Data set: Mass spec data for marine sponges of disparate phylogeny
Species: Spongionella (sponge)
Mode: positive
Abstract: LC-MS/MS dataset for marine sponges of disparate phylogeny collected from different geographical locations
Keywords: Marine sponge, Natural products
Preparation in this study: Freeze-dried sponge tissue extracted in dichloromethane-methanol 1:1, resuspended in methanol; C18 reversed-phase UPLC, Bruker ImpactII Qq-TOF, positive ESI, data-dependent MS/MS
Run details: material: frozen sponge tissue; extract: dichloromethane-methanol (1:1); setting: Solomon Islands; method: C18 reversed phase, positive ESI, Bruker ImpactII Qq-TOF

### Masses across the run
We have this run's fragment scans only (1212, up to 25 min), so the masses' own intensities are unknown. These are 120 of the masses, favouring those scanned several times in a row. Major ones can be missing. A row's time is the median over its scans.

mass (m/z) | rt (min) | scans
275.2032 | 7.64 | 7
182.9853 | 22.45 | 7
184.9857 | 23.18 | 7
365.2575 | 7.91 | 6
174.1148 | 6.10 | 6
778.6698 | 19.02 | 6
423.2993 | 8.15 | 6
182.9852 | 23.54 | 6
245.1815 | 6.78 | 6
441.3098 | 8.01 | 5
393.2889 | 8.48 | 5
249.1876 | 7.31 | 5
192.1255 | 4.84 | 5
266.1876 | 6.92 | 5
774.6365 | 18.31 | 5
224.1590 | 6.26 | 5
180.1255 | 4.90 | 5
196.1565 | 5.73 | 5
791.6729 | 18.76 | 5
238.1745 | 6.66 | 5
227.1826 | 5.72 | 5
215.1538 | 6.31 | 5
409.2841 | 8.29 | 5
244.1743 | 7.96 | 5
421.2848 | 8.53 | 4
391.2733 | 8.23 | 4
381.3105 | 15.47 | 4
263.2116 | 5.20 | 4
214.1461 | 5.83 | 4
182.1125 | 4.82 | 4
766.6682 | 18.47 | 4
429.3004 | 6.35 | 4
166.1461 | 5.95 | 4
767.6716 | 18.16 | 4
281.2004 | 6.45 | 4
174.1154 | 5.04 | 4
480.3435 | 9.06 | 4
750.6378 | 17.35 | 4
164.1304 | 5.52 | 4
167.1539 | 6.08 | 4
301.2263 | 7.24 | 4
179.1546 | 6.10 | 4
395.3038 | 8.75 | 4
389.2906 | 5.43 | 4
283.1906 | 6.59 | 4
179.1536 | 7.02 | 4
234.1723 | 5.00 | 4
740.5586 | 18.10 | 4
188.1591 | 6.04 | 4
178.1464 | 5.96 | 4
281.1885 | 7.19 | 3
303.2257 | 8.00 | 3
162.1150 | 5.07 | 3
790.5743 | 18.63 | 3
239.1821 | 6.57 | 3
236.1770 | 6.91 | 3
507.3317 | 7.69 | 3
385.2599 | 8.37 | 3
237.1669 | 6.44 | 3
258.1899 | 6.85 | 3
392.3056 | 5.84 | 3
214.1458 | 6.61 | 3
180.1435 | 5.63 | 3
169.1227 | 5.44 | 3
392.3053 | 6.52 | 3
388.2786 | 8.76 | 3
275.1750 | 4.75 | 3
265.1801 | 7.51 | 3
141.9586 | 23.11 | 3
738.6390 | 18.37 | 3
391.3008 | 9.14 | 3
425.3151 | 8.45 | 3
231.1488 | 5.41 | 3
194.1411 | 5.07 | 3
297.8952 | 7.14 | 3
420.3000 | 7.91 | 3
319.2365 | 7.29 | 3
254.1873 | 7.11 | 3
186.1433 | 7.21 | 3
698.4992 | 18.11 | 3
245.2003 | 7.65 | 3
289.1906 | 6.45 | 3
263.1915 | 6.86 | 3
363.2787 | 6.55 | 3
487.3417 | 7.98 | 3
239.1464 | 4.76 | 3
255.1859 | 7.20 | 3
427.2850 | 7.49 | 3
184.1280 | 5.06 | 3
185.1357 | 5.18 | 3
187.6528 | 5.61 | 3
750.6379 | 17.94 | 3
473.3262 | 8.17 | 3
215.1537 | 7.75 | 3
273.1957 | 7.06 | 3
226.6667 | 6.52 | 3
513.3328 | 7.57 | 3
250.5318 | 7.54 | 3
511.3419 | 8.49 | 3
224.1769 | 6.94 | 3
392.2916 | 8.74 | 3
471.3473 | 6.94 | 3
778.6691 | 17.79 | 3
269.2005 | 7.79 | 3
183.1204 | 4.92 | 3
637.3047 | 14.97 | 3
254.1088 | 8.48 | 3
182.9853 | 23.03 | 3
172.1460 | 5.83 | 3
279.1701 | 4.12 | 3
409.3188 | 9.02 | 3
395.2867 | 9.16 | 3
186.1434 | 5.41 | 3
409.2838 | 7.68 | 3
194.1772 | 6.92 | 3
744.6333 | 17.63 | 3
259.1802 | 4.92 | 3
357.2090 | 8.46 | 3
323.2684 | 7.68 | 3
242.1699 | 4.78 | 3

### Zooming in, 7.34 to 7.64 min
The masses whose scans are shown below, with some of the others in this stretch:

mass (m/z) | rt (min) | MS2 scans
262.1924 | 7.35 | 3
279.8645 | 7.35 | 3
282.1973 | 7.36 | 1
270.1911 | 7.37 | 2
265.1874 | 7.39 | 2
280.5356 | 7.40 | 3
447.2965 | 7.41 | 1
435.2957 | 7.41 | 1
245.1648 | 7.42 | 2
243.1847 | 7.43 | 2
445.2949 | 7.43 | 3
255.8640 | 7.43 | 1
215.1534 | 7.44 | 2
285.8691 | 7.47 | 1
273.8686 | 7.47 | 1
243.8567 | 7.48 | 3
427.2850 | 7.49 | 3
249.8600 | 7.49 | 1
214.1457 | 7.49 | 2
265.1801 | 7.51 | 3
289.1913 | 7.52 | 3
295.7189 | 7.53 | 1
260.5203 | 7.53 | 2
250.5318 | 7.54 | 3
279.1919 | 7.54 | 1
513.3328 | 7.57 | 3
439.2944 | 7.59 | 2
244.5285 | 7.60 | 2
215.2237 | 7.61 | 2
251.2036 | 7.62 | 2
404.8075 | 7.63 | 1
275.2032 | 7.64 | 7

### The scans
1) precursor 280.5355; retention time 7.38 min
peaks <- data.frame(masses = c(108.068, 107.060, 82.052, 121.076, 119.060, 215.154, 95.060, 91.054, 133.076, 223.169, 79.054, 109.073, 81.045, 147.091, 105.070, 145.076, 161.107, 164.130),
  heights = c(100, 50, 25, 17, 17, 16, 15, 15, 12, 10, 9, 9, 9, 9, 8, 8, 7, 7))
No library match. Formula: undetermined. Small ions: 79.054 C6H7+.

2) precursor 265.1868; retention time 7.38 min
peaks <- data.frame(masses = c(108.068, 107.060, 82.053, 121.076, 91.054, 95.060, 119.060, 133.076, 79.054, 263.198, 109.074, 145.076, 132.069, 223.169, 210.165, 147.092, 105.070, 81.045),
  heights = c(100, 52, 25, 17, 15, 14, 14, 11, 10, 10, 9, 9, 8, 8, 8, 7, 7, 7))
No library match. Formula: undetermined.

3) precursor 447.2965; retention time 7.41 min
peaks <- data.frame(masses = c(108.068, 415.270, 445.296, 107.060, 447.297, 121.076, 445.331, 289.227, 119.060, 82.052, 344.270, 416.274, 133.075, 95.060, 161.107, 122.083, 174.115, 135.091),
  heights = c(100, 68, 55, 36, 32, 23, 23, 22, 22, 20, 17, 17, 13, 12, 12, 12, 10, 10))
C24H39N4O4+; most likely C24H38N4O4 as [M+H]+. No structure assigned. A better scan would help confirm this. Confidence 0.76.
Peak assignments:
m/z 447.297 C24H39N4O4+ (precursor)
m/z 415.270 C23H35N4O3+ (loss of CH4O)
m/z 344.270 C21H34N3O+
m/z 289.227 C18H29N2O+
m/z 119.060 C7H7N2+
m/z 107.060 C6H7N2+
m/z 95.060 C5H7N2+

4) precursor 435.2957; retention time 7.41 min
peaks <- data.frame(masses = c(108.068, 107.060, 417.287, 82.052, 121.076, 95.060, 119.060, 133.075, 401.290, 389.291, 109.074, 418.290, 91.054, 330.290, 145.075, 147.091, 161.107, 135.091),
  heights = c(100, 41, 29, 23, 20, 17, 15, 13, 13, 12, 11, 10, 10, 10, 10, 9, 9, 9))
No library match. Formula candidates: C23H39N4O4+, score 0.56. If right, neutral C23H38N4O4, [M+H]+. Under C23H39N4O4+: fragments: 417.287 C23H37N4O3+, 389.291 C22H37N4O2+, 330.290 C21H36N3+, 119.060 C7H7N2+, 107.060 C6H7N2+, 95.060 C5H7N2+, 91.054 C7H7+. Precursor loses H2O to 417.287, CH2O2 to 389.291.

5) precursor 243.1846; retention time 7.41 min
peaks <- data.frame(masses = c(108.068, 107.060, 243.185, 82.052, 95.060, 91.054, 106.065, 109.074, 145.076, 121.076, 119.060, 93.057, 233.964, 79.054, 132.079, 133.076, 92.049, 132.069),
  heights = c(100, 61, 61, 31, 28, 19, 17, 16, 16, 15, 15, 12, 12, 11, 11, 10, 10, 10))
Best ion formula, uncertain: C16H23N2+. This ion alone may not settle the call. Confidence 0.52.
Peak assignments:
m/z 243.185 C16H23N2+ (precursor)
m/z 119.060 C7H7N2+
m/z 107.060 C6H7N2+
m/z 106.065 C7H8N+
m/z 95.060 C5H7N2+
m/z 92.049 C6H6N+
m/z 91.054 C7H7+
m/z 79.054 C6H7+

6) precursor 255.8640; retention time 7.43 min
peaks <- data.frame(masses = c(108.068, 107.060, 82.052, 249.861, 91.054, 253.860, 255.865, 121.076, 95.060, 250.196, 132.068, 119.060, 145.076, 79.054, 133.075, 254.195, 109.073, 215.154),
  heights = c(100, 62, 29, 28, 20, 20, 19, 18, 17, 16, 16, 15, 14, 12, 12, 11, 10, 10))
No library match. Formula: undetermined.

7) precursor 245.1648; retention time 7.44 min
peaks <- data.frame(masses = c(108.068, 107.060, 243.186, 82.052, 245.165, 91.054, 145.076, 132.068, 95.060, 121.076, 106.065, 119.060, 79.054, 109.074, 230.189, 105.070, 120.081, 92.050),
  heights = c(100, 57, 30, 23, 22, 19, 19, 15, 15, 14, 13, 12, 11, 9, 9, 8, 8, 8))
C15H21N2O+; most likely C15H20N2O as [M+H]+. No structure assigned. Confidence 0.71.
Peak assignments:
m/z 245.165 C15H21N2O+ (precursor)
m/z 120.081 C8H10N+
m/z 119.060 C7H7N2+
m/z 107.060 C6H7N2+
m/z 106.065 C7H8N+
m/z 105.070 C8H9+
m/z 95.060 C5H7N2+
m/z 92.050 C6H6N+
m/z 91.054 C7H7+
m/z 79.054 C6H7+

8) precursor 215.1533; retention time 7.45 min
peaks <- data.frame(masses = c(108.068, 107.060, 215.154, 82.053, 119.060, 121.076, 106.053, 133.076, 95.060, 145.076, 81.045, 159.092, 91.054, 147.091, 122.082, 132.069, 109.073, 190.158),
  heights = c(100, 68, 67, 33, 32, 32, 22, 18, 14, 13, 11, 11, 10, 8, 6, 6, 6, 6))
C14H19N2+; most likely C14H18N2 as [M+H]+. No structure assigned. Confidence 0.72.
Peak assignments:
m/z 215.154 C14H19N2+ (precursor)
m/z 119.060 C7H7N2+ (loss of C7H12)
m/z 107.060 C6H7N2+
m/z 95.060 C5H7N2+
m/z 91.054 C7H7+
m/z 81.045 C4H5N2+

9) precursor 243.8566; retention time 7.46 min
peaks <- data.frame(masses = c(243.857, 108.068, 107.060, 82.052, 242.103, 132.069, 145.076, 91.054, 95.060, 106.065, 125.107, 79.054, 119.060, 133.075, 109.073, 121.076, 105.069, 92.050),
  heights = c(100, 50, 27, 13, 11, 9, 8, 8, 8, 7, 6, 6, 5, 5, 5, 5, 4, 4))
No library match. Formula: undetermined.

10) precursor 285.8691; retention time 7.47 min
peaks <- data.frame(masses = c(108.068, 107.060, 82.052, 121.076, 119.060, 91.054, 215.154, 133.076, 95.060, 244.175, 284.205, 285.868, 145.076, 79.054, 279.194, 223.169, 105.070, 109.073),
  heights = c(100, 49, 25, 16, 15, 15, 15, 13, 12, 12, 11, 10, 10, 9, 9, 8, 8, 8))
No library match. Formula: undetermined. Small ions: 79.054 C6H7+.

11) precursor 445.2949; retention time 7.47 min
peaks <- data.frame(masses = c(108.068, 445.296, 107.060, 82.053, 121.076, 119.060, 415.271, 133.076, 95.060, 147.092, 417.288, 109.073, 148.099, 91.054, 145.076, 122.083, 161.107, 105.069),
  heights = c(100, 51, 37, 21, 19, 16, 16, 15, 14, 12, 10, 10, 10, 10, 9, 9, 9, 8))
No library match. Formula candidates: C28H37N4O+, score 0.28. Small ions: 107.060 C6H7N2+, 105.069 C8H9+, 95.060 C5H7N2+, 91.054 C7H7+.

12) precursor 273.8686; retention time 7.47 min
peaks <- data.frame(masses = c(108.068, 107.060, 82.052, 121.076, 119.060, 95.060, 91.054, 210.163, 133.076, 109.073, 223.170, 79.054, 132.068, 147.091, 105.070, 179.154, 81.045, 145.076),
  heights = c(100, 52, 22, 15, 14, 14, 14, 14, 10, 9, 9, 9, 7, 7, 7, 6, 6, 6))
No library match. Formula: undetermined.

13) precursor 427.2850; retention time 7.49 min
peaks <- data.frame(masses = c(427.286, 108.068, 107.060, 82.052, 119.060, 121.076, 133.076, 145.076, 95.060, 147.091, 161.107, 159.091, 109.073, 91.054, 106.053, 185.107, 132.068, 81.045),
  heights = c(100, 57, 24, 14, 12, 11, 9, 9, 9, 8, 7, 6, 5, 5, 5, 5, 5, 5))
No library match. Formula candidates: C28H35N4+, score 0.18. Small ions: 107.060 C6H7N2+, 95.060 C5H7N2+, 91.054 C7H7+, 81.045 C4H5N2+.

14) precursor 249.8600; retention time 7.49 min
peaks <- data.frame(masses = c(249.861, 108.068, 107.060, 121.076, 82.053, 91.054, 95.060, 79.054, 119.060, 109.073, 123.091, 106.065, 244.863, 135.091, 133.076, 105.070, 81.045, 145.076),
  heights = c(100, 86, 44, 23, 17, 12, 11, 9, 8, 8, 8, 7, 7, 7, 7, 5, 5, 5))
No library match. Formula: undetermined.

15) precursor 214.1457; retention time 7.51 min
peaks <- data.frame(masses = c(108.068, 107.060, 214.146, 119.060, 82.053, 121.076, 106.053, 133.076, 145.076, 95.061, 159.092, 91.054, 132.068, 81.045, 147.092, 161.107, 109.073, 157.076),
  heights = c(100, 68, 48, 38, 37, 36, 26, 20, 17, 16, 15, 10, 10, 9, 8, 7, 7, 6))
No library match. Formula: undetermined. Small ions: 157.076 C10H9N2+.

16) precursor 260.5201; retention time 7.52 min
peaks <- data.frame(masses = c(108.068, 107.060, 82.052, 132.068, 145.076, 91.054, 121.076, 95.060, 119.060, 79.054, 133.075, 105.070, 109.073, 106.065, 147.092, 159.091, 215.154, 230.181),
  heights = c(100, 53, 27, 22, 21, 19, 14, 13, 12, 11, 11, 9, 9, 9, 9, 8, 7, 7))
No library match. Formula: undetermined.

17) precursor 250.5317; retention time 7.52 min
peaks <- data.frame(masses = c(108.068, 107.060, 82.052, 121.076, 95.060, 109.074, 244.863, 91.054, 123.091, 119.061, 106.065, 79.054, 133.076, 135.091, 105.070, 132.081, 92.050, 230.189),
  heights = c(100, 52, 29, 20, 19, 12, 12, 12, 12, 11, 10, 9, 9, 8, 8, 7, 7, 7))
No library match. Formula: undetermined.

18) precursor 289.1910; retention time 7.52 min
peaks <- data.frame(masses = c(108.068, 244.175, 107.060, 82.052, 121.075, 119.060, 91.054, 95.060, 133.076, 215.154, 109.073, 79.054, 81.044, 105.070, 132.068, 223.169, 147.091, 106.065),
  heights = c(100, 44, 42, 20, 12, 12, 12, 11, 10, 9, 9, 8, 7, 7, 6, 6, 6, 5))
C17H25N2O2+; most likely C17H24N2O2 as [M+H]+. No structure assigned. Confidence 0.76.
Peak assignments:
m/z 223.169 C14H23O2+ (loss of C3H2N2)
m/z 215.154 C14H19N2+ (loss of C3H6O2)
m/z 119.060 C7H7N2+
m/z 107.060 C6H7N2+
m/z 106.065 C7H8N+
m/z 105.070 C8H9+
m/z 95.060 C5H7N2+
m/z 91.054 C7H7+
m/z 81.044 C4H5N2+
m/z 79.054 C6H7+

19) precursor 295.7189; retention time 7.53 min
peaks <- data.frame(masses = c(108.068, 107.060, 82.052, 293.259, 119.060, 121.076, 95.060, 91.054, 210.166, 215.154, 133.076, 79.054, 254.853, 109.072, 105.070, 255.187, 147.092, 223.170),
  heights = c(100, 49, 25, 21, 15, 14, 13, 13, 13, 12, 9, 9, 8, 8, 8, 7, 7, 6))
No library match. Formula: undetermined. Small ions: 95.060 C5H7N2+, 91.054 C7H7+, 79.054 C6H7+.

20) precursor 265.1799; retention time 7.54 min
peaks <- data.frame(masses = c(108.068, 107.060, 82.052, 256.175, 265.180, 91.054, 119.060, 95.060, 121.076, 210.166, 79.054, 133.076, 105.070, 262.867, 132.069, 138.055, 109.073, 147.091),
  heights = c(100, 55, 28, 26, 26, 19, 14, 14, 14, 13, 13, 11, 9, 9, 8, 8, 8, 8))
Best ion formula, uncertain: C16H25O3+. This spectrum alone may not be enough to confirm it. Some main peaks are unassigned, so the spectrum may be mixed.

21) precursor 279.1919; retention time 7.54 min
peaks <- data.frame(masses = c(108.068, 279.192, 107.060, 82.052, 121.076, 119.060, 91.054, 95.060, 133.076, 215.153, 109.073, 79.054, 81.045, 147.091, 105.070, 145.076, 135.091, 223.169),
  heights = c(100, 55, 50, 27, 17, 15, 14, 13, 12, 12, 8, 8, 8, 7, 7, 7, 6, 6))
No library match. Formula: undetermined. Small ions: 79.054 C6H7+.

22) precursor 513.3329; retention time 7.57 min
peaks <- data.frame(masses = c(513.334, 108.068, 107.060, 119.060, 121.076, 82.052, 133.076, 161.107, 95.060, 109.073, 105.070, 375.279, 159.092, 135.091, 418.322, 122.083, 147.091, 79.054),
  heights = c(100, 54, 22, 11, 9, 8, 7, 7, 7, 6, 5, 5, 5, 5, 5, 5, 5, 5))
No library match. Formula candidates: C30H45N2O5+, score 0.12. Small ions: 105.070 C8H9+, 95.060 C5H7N2+, 79.054 C6H7+.

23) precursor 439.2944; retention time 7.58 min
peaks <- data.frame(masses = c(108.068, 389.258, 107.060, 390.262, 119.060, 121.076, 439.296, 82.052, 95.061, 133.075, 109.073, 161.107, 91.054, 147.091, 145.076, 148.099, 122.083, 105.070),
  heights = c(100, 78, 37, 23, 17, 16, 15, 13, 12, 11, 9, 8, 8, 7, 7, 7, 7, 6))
Best ion formula, uncertain: C27H39N2O3+. Confidence 0.63.
Peak assignments:
m/z 439.296 C27H39N2O3+ (precursor)
m/z 389.258 C26H33N2O+
m/z 119.060 C7H7N2+
m/z 107.060 C6H7N2+
m/z 105.070 C8H9+
m/z 95.061 C5H7N2+
m/z 91.054 C7H7+

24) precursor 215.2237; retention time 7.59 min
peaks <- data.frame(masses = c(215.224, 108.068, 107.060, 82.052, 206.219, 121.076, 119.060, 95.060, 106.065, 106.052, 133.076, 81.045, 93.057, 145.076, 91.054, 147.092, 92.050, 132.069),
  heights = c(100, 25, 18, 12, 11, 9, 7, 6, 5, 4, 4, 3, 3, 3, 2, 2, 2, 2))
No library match. Formula candidates: C11H27N4+, score 0.40.

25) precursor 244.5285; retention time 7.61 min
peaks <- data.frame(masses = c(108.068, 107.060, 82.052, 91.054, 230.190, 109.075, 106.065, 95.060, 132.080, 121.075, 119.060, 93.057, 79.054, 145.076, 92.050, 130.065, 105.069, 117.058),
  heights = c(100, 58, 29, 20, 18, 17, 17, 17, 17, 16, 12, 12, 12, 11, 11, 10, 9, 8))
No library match. Formula: undetermined.

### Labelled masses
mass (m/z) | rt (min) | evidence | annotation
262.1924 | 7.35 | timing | probably [M+NH4]+ of the molecule that gives 245.1648 (C15H20N2O)
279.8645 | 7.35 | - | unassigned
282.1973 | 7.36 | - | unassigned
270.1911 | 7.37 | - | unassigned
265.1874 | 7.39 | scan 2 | unassigned
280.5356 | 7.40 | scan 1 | unassigned
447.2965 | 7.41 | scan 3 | probably C24H38N4O4 [M+H]+
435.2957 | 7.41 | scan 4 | unassigned
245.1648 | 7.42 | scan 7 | probably C15H20N2O [M+H]+
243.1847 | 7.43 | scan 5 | tentatively C16H23N2+
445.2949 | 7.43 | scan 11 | unassigned
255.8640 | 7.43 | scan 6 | unassigned
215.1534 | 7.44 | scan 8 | probably C14H18N2 [M+H]+
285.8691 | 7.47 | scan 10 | unassigned
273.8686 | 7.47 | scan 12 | unassigned
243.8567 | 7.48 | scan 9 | unassigned
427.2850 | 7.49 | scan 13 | unassigned
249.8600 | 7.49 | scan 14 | unassigned
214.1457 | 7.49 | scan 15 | unassigned
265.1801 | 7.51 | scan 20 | tentatively C16H25O3+ (the spectrum may be mixed)
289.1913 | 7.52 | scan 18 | probably C17H24N2O2 [M+H]+
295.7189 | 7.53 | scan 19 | unassigned
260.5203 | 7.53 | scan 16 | unassigned
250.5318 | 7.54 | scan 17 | unassigned
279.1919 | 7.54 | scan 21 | unassigned
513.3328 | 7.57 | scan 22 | unassigned
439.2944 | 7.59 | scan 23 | tentatively C27H39N2O3+
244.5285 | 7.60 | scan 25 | unassigned
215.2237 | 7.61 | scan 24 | unassigned
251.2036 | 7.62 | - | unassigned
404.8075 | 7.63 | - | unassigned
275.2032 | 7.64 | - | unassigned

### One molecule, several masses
- At 7.42 min, 2 masses probably come from one molecule, C15H20N2O: 245.1648 [M+H]+ and 262.1924 [M+NH4]+.